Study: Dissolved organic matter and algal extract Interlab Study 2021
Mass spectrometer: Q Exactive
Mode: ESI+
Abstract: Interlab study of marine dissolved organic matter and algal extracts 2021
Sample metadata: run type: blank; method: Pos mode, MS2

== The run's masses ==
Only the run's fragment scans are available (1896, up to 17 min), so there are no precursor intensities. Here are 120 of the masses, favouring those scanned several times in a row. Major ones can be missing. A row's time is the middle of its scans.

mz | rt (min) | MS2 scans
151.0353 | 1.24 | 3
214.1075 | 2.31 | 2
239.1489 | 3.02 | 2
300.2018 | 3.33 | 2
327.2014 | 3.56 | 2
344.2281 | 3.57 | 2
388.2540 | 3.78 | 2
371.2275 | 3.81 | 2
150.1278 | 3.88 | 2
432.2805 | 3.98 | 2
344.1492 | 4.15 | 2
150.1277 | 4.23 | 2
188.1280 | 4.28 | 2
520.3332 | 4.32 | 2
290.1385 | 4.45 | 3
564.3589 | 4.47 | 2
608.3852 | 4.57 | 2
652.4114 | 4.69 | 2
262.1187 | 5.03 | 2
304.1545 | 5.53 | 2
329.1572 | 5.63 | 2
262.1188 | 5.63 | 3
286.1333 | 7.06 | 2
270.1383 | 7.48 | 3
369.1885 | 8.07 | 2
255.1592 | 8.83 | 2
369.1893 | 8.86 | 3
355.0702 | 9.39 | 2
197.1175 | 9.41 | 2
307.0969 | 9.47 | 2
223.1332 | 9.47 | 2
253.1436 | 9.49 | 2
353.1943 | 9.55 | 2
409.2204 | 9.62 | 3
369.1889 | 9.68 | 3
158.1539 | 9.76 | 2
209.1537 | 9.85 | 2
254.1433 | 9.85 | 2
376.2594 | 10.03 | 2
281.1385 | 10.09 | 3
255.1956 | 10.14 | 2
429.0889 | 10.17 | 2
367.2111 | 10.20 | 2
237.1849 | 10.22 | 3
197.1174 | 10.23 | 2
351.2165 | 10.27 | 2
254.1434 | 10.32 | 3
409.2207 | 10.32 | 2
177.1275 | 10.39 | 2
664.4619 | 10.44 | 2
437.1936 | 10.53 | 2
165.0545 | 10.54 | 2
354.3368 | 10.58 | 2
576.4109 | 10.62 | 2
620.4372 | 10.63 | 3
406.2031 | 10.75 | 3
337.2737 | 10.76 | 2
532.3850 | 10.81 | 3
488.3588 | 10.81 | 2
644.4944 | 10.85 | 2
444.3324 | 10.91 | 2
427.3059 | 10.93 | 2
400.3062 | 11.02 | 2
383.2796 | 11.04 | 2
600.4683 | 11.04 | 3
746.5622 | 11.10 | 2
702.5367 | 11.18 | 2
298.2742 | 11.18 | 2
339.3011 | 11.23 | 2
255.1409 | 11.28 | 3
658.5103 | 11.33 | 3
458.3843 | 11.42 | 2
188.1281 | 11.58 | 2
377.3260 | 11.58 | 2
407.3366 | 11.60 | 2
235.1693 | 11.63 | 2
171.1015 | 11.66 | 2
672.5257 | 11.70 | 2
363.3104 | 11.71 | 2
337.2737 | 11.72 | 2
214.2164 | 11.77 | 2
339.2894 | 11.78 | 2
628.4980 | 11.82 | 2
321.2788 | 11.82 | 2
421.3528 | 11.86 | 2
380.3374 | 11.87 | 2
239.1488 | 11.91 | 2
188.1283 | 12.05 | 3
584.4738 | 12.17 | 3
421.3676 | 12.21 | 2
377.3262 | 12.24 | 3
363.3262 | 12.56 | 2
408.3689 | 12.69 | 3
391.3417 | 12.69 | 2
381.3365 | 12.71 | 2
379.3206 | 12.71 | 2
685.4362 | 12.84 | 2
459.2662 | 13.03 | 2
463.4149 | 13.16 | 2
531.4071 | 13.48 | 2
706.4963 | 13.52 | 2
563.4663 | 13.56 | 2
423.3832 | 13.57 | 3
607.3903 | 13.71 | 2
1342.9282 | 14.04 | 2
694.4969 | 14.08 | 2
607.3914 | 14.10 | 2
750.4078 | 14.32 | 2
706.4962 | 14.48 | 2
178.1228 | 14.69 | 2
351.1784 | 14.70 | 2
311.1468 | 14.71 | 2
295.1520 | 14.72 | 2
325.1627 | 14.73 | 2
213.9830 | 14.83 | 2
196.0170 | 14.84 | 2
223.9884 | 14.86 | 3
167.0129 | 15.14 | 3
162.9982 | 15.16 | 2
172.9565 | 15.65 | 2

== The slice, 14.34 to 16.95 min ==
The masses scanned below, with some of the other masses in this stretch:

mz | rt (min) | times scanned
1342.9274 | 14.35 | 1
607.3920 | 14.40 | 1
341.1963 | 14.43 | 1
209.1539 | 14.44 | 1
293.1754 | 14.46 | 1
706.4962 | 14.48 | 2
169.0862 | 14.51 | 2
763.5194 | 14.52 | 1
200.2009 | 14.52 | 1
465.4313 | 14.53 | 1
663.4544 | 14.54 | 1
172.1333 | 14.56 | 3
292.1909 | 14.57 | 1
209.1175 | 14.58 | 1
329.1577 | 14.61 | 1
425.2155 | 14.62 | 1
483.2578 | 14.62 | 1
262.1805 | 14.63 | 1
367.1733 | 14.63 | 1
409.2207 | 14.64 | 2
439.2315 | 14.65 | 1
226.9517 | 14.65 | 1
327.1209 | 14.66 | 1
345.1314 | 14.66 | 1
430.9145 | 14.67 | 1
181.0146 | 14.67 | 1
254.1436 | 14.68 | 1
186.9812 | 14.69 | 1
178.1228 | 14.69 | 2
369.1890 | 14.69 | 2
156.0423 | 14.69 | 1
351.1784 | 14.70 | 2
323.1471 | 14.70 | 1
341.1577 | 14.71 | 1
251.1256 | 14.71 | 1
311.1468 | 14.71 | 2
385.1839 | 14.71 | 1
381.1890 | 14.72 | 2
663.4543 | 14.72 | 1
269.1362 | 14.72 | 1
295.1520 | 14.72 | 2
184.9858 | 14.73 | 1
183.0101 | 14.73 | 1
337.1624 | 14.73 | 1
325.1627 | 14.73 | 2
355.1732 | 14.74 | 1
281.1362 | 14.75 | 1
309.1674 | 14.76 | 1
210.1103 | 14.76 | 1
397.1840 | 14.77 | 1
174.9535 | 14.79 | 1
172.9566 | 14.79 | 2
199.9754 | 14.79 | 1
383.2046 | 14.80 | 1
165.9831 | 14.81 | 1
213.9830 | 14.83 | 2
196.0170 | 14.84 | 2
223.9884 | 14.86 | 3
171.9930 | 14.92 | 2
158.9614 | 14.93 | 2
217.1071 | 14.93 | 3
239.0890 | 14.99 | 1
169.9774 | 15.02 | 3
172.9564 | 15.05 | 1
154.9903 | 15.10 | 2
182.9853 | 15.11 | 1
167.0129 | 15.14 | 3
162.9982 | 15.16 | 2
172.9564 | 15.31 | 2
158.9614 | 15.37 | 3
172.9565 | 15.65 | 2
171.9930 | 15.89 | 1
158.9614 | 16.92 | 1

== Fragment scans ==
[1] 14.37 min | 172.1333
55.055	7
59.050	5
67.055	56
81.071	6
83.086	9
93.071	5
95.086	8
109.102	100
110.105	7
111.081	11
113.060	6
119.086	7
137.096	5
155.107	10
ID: Ion formula C9H18NO2+; adduct and structure open.
Peak assignments:
55.055 C4H7+
59.050 C3H7O+
67.055 C5H7+
81.071 C6H9+
83.086 C6H11+
93.071 C7H9+
95.086 C7H11+
109.102 C8H13+
111.081 C7H11O+
113.060 C6H9O2+
119.086 C9H11+
155.107 C9H15O2+

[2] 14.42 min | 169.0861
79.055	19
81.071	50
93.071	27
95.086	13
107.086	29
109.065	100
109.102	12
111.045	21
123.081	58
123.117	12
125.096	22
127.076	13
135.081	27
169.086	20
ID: Ion formula C9H13O3+; adduct and structure open.
Peak assignments:
79.055 C6H7+
81.071 C6H9+
93.071 C7H9+
95.086 C7H11+
107.086 C8H11+
109.065 C7H9O+
111.045 C6H7O2+
127.076 C7H11O2+
169.086 precursor

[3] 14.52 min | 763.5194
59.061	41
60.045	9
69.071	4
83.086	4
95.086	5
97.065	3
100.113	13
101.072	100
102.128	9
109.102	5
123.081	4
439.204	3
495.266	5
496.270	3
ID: Fragments with one fitting formula: 102.128 C6H16N+, 101.072 C4H9N2O+, 100.113 C6H14N+, 60.045 C2H6NO+, 59.061 C2H7N2+.

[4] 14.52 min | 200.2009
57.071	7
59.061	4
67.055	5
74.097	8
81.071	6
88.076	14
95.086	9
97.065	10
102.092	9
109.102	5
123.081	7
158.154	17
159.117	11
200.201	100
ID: C12H26NO+; most likely C12H25NO as [M+H]+. No structure assigned.
Peak assignments:
57.071 C4H9+
67.055 C5H7+
74.097 C4H12N+
81.071 C6H9+
88.076 C4H10NO+
95.086 C7H11+
97.065 C6H9O+
102.092 C5H12NO+
109.102 C8H13+
158.154 C9H20NO+
200.201 precursor

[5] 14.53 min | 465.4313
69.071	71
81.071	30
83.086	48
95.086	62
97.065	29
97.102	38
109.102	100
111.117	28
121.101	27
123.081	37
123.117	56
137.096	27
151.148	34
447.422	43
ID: Ion formula probably C30H57O3+.
Peak assignments:
69.071 C5H9+
81.071 C6H9+
83.086 C6H11+
95.086 C7H11+
97.065 C6H9O+
97.102 C7H13+
109.102 C8H13+
111.117 C8H15+
151.148 C11H19+
447.422 C30H55O2+

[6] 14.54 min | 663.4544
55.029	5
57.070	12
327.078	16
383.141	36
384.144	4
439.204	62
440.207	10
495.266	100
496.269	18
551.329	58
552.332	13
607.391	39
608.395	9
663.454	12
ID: [M+H]+ of Tris(2,4-di-tert-butylphenyl)phosphate (C42H63O4P); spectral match. CC(C)(C)c1ccc(OP(=O)(Oc2ccc(C(C)(C)C)cc2C(C)(C)C)Oc2ccc(C(C)(C)C)cc2C(C)(C)C)c(C(C)(C)C)c1. Belongs to Organic acids and derivatives > Organic phosphoric acids and derivatives.
Peak assignments:
327.078 C18H16O4P+
383.141 C22H24O4P+
439.204 C26H32O4P+
495.266 C30H40O4P+
551.329 C34H48O4P+
607.391 C38H56O4P+
663.454 precursor

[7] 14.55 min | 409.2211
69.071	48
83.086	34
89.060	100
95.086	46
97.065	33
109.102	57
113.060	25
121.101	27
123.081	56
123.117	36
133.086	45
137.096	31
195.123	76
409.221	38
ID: C20H34NaO7+; most likely C20H34O7 as [M+Na]+. No structure assigned.
Peak assignments:
69.071 C5H9+
83.086 C6H11+
89.060 C4H9O2+
95.086 C7H11+
97.065 C6H9O+
109.102 C8H13+
113.060 C6H9O2+
133.086 C6H13O3+
195.123 C8H19O5+
409.221 precursor

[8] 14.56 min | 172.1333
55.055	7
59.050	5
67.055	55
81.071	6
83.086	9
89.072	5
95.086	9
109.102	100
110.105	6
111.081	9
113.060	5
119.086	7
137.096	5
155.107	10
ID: Ion formula C9H18NO2+; adduct and structure open.
Peak assignments:
55.055 C4H7+
59.050 C3H7O+
67.055 C5H7+
81.071 C6H9+
83.086 C6H11+
95.086 C7H11+
109.102 C8H13+
111.081 C7H11O+
113.060 C6H9O2+
119.086 C9H11+
155.107 C9H15O2+

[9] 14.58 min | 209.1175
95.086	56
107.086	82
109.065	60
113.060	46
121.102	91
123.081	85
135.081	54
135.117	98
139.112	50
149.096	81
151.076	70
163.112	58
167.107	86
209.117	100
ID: Ion formula C12H17O3+; adduct and structure open.
Peak assignments:
95.086 C7H11+
107.086 C8H11+
109.065 C7H9O+
113.060 C6H9O2+
135.081 C9H11O+
139.112 C9H15O+
149.096 C10H13O+
151.076 C9H11O2+
163.112 C11H15O+
167.107 C10H15O2+
209.117 precursor

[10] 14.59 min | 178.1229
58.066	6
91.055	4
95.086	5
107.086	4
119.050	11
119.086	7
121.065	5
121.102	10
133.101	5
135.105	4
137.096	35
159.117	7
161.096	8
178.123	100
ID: Ion formula C11H16NO+; adduct and structure open.
Peak assignments:
58.066 C3H8N+
91.055 C7H7+
95.086 C7H11+
107.086 C8H11+
119.050 C8H7O+
119.086 C9H11+
121.065 C8H9O+
133.101 C10H13+
161.096 C11H13O+
178.123 precursor

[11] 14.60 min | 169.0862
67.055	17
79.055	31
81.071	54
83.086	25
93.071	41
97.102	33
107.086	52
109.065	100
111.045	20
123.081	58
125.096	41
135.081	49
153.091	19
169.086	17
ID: Ion formula C9H13O3+; adduct and structure open.
Peak assignments:
67.055 C5H7+
79.055 C6H7+
81.071 C6H9+
83.086 C6H11+
93.071 C7H9+
97.102 C7H13+
107.086 C8H11+
109.065 C7H9O+
111.045 C6H7O2+
169.086 precursor

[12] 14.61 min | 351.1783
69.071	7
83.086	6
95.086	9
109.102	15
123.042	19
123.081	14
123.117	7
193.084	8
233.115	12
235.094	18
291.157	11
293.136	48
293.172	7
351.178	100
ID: C17H28NaO6+; most likely C17H28O6 as [M+Na]+. No structure assigned. This scan alone may not settle the call.
Peak assignments:
69.071 C5H9+
83.086 C6H11+
95.086 C7H11+
109.102 C8H13+
123.042 C5H8NaO2+
193.084 C9H14NaO3+
233.115 C12H18NaO3+
235.094 C11H16NaO4+
291.157 C15H24NaO4+
293.172 C15H26NaO4+
351.178 precursor

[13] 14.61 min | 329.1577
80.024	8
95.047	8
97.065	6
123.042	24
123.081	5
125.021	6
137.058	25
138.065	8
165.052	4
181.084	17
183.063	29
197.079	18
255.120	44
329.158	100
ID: C14H26NaO7+; most likely C14H26O7 as [M+Na]+. No structure assigned.
Peak assignments:
95.047 C4H8NaO+
97.065 C6H9O+
123.042 C5H8NaO2+
125.021 C4H6NaO3+
137.058 C6H10NaO2+
165.052 C7H10NaO3+
181.084 C8H14NaO3+
183.063 C7H12NaO4+
197.079 C8H14NaO4+
255.120 C11H20NaO5+
329.158 precursor

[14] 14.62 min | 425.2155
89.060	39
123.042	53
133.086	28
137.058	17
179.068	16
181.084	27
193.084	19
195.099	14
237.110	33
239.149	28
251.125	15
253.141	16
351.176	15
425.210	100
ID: Fragments with one fitting formula: 89.060 C4H9O2+.

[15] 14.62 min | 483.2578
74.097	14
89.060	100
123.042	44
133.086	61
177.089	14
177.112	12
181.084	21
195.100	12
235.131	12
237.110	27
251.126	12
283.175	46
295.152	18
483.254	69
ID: Formula candidates: C20H39N2O11+, score 0.08. Fragments with one fitting formula: 89.060 C4H9O2+, 74.097 C4H12N+.

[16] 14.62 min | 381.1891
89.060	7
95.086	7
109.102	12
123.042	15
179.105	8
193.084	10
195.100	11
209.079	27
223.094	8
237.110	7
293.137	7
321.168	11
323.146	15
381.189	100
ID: C18H30NaO7+; most likely C18H30O7 as [M+Na]+. No structure assigned.
Peak assignments:
89.060 C4H9O2+
95.086 C7H11+
109.102 C8H13+
123.042 C5H8NaO2+
179.105 C9H16NaO2+
193.084 C9H14NaO3+
195.100 C9H16NaO3+
209.079 C9H14NaO4+
223.094 C10H16NaO4+
237.110 C11H18NaO4+
321.168 C16H26NaO5+
381.189 precursor

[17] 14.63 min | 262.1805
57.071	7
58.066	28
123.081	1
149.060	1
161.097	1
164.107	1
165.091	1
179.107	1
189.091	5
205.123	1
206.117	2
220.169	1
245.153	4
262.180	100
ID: Ion formula C16H24NO2+; adduct and structure open.
Peak assignments:
57.071 C4H9+
58.066 C3H8N+
149.060 C9H9O2+
161.097 C11H13O+
164.107 C10H14NO+
189.091 C12H13O2+
205.123 C13H17O2+
206.117 C12H16NO2+
220.169 C14H22NO+
245.153 C16H21O2+
262.180 precursor

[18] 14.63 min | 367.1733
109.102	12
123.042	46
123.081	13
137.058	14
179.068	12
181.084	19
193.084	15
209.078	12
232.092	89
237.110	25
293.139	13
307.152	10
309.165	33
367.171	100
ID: Ion formula probably C17H28NaO7+. The call may need more than this one scan.
Peak assignments:
109.102 C8H13+
123.042 C5H8NaO2+
137.058 C6H10NaO2+
179.068 C8H12NaO3+
181.084 C8H14NaO3+
193.084 C9H14NaO3+
209.078 C9H14NaO4+
237.110 C11H18NaO4+
307.152 C15H24NaO5+
309.165 C15H26NaO5+
367.171 precursor

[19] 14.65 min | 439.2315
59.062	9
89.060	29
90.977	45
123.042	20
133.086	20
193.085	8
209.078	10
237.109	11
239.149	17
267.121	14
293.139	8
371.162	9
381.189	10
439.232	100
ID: C21H36NaO8+; most likely C21H36O8 as [M+Na]+. No structure assigned. This scan alone may not settle the call.
Peak assignments:
89.060 C4H9O2+
123.042 C5H8NaO2+
133.086 C6H13O3+
209.078 C9H14NaO4+
237.109 C11H18NaO4+
239.149 C10H23O6+
293.139 C14H22NaO5+
439.232 precursor

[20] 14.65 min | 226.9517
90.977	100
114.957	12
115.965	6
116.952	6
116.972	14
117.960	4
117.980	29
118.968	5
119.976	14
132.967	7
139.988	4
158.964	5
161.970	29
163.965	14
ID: Reads as salt cluster ion.

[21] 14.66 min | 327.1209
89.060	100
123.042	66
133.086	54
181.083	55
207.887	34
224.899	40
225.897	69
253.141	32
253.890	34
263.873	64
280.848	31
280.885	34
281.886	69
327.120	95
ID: Ion formula probably C14H19N2O7+. The call may need more than this one scan.

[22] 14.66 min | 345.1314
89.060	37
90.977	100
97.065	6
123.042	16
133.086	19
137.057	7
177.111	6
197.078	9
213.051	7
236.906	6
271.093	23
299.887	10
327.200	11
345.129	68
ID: Comes out with scan 13, and the two masses fit one molecule, C14H26O7, as [M+Na]+ there and [M+K]+ here. Without that clue: Ion formula probably C17H22NaO6+. This scan alone may not settle the call.

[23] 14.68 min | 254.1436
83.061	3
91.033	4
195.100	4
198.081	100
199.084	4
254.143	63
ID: Irgarol, C11H19N5S, [M+H]+, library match (level 2). SMILES n1c(NC2CC2)nc(SC)nc1NC(C)(C)C. (Organoheterocyclic compounds / Triazines).
Peak assignments:
83.061 C4H7N2+
91.033 C2H7N2S+
198.081 C7H12N5S+ (piece *Nc1nc(NC2CC2)nc(SC)n1)
254.143 precursor

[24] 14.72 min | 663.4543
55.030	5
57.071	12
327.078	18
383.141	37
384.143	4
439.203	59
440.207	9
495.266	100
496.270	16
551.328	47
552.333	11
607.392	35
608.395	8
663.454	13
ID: C42H63O4P, seen as [M+H]+. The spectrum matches Tris(2,4-di-tert-butylphenyl)phosphate, CC(C)(C)c1ccc(OP(=O)(Oc2ccc(C(C)(C)C)cc2C(C)(C)C)Oc2ccc(C(C)(C)C)cc2C(C)(C)C)c(C(C)(C)C)c1 (MSI level 2). Class: Organic acids and derivatives / Organic phosphoric acids and derivatives.
Peak assignments:
383.141 C22H24O4P+
439.203 C26H32O4P+
495.266 C30H40O4P+
551.328 C34H48O4P+
607.392 C38H56O4P+
663.454 precursor

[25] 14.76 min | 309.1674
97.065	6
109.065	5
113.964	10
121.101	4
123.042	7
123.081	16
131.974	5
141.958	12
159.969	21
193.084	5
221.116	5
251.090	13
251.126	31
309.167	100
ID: Ion formula probably C15H26NaO5+.
Peak assignments:
97.065 C6H9O+
109.065 C7H9O+
123.042 C5H8NaO2+
193.084 C9H14NaO3+
251.090 C11H16NaO5+
251.126 C12H20NaO4+
309.167 precursor

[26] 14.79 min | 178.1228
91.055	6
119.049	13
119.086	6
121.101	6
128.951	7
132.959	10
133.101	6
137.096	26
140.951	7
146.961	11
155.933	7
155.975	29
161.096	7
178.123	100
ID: Ion formula C11H16NO+; adduct and structure open.

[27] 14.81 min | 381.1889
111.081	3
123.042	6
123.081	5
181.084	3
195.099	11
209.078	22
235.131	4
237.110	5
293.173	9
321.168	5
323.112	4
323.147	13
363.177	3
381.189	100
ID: Ion formula probably C18H30NaO7+.
Peak assignments:
111.081 C7H11O+
123.042 C5H8NaO2+
181.084 C8H14NaO3+
195.099 C9H16NaO3+
209.078 C9H14NaO4+
235.131 C12H20NaO3+
237.110 C11H18NaO4+
321.168 C16H26NaO5+
323.112 C14H20NaO7+
363.177 C18H28NaO6+
381.189 precursor

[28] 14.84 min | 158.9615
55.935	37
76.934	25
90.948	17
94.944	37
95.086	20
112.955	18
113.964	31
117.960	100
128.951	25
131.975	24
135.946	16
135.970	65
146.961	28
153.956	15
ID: Reads as salt cluster ion.

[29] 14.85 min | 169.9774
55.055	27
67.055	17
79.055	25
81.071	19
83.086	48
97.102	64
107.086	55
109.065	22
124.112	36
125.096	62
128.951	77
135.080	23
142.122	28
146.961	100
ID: Reads as inorganic or metal-containing ion. This scan alone may not settle the call.

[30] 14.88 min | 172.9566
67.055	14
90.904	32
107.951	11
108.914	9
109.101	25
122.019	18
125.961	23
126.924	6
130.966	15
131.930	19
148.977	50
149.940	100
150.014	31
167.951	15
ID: Reads as inorganic or metal-containing ion.

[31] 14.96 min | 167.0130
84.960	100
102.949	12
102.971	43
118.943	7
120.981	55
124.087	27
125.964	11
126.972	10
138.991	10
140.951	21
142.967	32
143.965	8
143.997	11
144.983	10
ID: Reads as inorganic or metal-containing ion.

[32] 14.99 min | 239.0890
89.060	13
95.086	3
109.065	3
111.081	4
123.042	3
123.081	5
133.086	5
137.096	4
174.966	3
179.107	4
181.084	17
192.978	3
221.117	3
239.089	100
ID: Tentatively Lactone G (AA-DEG), O=C1CCCCC(=O)OCCOCCO1 (C10H16O5, [M+Na]+). This ion alone may not settle the call.
Peak assignments:
89.060 C4H9O2+
95.086 C7H11+
109.065 C7H9O+
111.081 C7H11O+
123.042 C5H8NaO2+
133.086 C6H13O3+
181.084 C8H14NaO3+
239.089 precursor

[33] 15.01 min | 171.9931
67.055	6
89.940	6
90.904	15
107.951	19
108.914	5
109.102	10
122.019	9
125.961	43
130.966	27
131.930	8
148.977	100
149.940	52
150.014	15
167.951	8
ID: Reads as inorganic or metal-containing ion.

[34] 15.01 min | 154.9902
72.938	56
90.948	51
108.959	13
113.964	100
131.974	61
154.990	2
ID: Reads as inorganic or metal-containing ion.

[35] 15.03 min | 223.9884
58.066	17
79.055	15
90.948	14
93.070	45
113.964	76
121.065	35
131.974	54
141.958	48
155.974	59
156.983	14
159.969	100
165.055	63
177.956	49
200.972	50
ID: Reads as inorganic or metal-containing ion.

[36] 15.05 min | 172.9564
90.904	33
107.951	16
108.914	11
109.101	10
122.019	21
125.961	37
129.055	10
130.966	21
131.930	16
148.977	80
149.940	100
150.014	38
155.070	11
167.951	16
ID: Reads as inorganic or metal-containing ion.

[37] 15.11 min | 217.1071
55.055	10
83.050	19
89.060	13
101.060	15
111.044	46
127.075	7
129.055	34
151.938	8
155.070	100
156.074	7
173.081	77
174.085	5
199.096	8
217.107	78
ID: [M+H]+ of C10H16O5; a weak lead is Lactone G (AA-DEG), O=C1CCCCC(=O)OCCOCCO1 or something close to it.
Candidates for C10H16O5 [M+H]+, with the chance of each:
Lactone G (AA-DEG), O=C1CCCCC(=O)OCCOCCO1 (0.31)
other (0.69)
Peak assignments:
55.055 C4H7+
83.050 C5H7O+
89.060 C4H9O2+
101.060 C5H9O2+
111.044 C6H7O2+
127.075 C7H11O2+
129.055 C6H9O3+
155.070 C8H11O3+
173.081 C8H13O4+
199.096 C10H15O4+
217.107 precursor

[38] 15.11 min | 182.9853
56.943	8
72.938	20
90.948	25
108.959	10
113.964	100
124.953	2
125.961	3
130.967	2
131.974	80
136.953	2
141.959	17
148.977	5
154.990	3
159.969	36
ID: Reads as inorganic or metal-containing ion.

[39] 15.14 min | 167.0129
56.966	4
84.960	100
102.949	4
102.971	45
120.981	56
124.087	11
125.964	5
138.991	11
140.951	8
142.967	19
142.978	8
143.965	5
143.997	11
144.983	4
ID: Reads as inorganic or metal-containing ion.

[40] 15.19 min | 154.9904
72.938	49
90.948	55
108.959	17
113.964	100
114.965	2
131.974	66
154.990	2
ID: Reads as inorganic or metal-containing ion.

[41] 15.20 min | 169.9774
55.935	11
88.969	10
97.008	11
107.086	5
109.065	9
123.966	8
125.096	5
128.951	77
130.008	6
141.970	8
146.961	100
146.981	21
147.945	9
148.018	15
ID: Reads as inorganic or metal-containing ion.

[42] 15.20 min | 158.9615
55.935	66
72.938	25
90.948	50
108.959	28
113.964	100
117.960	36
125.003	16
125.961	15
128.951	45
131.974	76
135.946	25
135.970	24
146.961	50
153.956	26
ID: Reads as salt cluster ion.

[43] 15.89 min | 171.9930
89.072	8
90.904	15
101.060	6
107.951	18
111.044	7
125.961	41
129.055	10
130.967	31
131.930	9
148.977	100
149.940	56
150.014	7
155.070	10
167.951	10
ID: Reads as inorganic or metal-containing ion.

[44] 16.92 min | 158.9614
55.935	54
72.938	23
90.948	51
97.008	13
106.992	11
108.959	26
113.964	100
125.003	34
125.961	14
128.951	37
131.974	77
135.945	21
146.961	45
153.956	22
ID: Reads as salt cluster ion.

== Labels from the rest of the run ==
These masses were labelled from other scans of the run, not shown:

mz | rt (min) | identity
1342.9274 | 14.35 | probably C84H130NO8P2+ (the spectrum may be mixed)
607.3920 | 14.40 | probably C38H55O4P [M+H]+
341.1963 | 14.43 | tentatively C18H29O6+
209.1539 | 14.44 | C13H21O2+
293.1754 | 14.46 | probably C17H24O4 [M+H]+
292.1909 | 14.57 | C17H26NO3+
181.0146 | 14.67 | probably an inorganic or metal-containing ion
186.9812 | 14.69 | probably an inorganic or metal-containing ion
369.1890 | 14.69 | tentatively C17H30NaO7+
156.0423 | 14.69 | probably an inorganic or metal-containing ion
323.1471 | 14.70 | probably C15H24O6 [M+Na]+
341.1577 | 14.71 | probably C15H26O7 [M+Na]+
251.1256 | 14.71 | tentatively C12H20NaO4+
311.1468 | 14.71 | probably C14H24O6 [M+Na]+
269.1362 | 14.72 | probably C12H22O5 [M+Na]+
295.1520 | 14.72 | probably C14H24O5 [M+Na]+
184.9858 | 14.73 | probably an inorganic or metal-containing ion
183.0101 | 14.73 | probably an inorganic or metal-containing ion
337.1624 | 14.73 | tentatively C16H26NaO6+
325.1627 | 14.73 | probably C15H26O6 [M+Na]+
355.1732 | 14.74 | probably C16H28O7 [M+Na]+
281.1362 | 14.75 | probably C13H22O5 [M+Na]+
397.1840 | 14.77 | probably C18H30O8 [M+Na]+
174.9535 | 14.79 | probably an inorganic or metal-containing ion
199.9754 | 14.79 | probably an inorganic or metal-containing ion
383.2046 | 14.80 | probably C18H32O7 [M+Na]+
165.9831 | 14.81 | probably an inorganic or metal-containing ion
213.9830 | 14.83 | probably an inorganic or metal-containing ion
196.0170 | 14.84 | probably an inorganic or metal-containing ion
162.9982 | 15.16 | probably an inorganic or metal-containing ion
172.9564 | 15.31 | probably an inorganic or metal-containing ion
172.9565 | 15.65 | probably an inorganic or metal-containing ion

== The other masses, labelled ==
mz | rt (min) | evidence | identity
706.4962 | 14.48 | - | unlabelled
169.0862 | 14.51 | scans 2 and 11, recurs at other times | C9H13O3+ (perhaps background, or a peak's tail)
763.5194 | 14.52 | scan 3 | unlabelled
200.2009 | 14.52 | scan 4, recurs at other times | probably C12H25NO [M+H]+ (perhaps background, or a peak's tail)
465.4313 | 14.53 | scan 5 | tentatively C30H57O3+
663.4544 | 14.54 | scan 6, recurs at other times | putatively Tris(2,4-di-tert-butylphenyl)phosphate, C42H63O4P [M+H]+, usually a lab contaminant (perhaps background, or a peak's tail)
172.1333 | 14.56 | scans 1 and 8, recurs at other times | C9H18NO2+ (perhaps background, or a peak's tail)
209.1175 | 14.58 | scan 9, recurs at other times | C12H17O3+ (perhaps background, or a peak's tail)
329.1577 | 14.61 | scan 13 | probably C14H26O7 [M+Na]+
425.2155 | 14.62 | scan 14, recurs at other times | unlabelled (perhaps background, or a peak's tail)
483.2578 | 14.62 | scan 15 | unlabelled
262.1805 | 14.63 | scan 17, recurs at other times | C16H24NO2+ (perhaps background, or a peak's tail)
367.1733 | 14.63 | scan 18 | tentatively C17H28NaO7+
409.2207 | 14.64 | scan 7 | probably C20H34O7 [M+Na]+
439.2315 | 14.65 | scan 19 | probably C21H36O8 [M+Na]+
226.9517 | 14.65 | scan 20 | probably a salt cluster ion
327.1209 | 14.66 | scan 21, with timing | tentatively C14H19N2O7+, though it may just be [M+K]+ of the molecule that gives 311.1468 (C14H24O6)
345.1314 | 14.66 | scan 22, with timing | tentatively C17H22NaO6+, though it may just be [M+K]+ of the molecule that gives 329.1577 (C14H26O7)
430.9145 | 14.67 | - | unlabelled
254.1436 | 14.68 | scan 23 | putatively Irgarol, C11H19N5S [M+H]+
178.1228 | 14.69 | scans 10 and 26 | C11H16NO+
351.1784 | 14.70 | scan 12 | probably C17H28O6 [M+Na]+
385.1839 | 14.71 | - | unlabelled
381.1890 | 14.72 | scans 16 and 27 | probably C18H30O7 [M+Na]+
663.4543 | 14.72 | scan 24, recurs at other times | putatively Tris(2,4-di-tert-butylphenyl)phosphate, C42H63O4P [M+H]+, usually a lab contaminant (perhaps background, or a peak's tail)
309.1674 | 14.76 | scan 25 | tentatively C15H26NaO5+
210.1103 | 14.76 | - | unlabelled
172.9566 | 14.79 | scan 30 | probably an inorganic or metal-containing ion
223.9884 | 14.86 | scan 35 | probably an inorganic or metal-containing ion
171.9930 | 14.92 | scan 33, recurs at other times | probably an inorganic or metal-containing ion (perhaps background, or a peak's tail)
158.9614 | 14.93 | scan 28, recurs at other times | probably a salt cluster ion (perhaps background, or a peak's tail)
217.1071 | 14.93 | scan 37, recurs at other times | tentatively Lactone G (AA-DEG) or an isomer, C10H16O5 [M+H]+, usually a lab contaminant (perhaps background, or a peak's tail)
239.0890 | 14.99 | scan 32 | tentatively Lactone G (AA-DEG), C10H16O5 [M+Na]+, usually a lab contaminant
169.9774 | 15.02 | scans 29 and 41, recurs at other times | probably an inorganic or metal-containing ion (perhaps background, or a peak's tail)
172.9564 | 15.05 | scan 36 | probably an inorganic or metal-containing ion
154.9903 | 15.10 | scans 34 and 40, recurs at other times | probably an inorganic or metal-containing ion (perhaps background, or a peak's tail)
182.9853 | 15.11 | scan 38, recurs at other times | probably an inorganic or metal-containing ion (perhaps background, or a peak's tail)
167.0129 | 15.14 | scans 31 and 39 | probably an inorganic or metal-containing ion
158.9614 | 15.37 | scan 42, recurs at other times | probably a salt cluster ion (perhaps background, or a peak's tail)
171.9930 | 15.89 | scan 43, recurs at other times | probably an inorganic or metal-containing ion (perhaps background, or a peak's tail)
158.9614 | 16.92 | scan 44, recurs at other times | probably a salt cluster ion (perhaps background, or a peak's tail)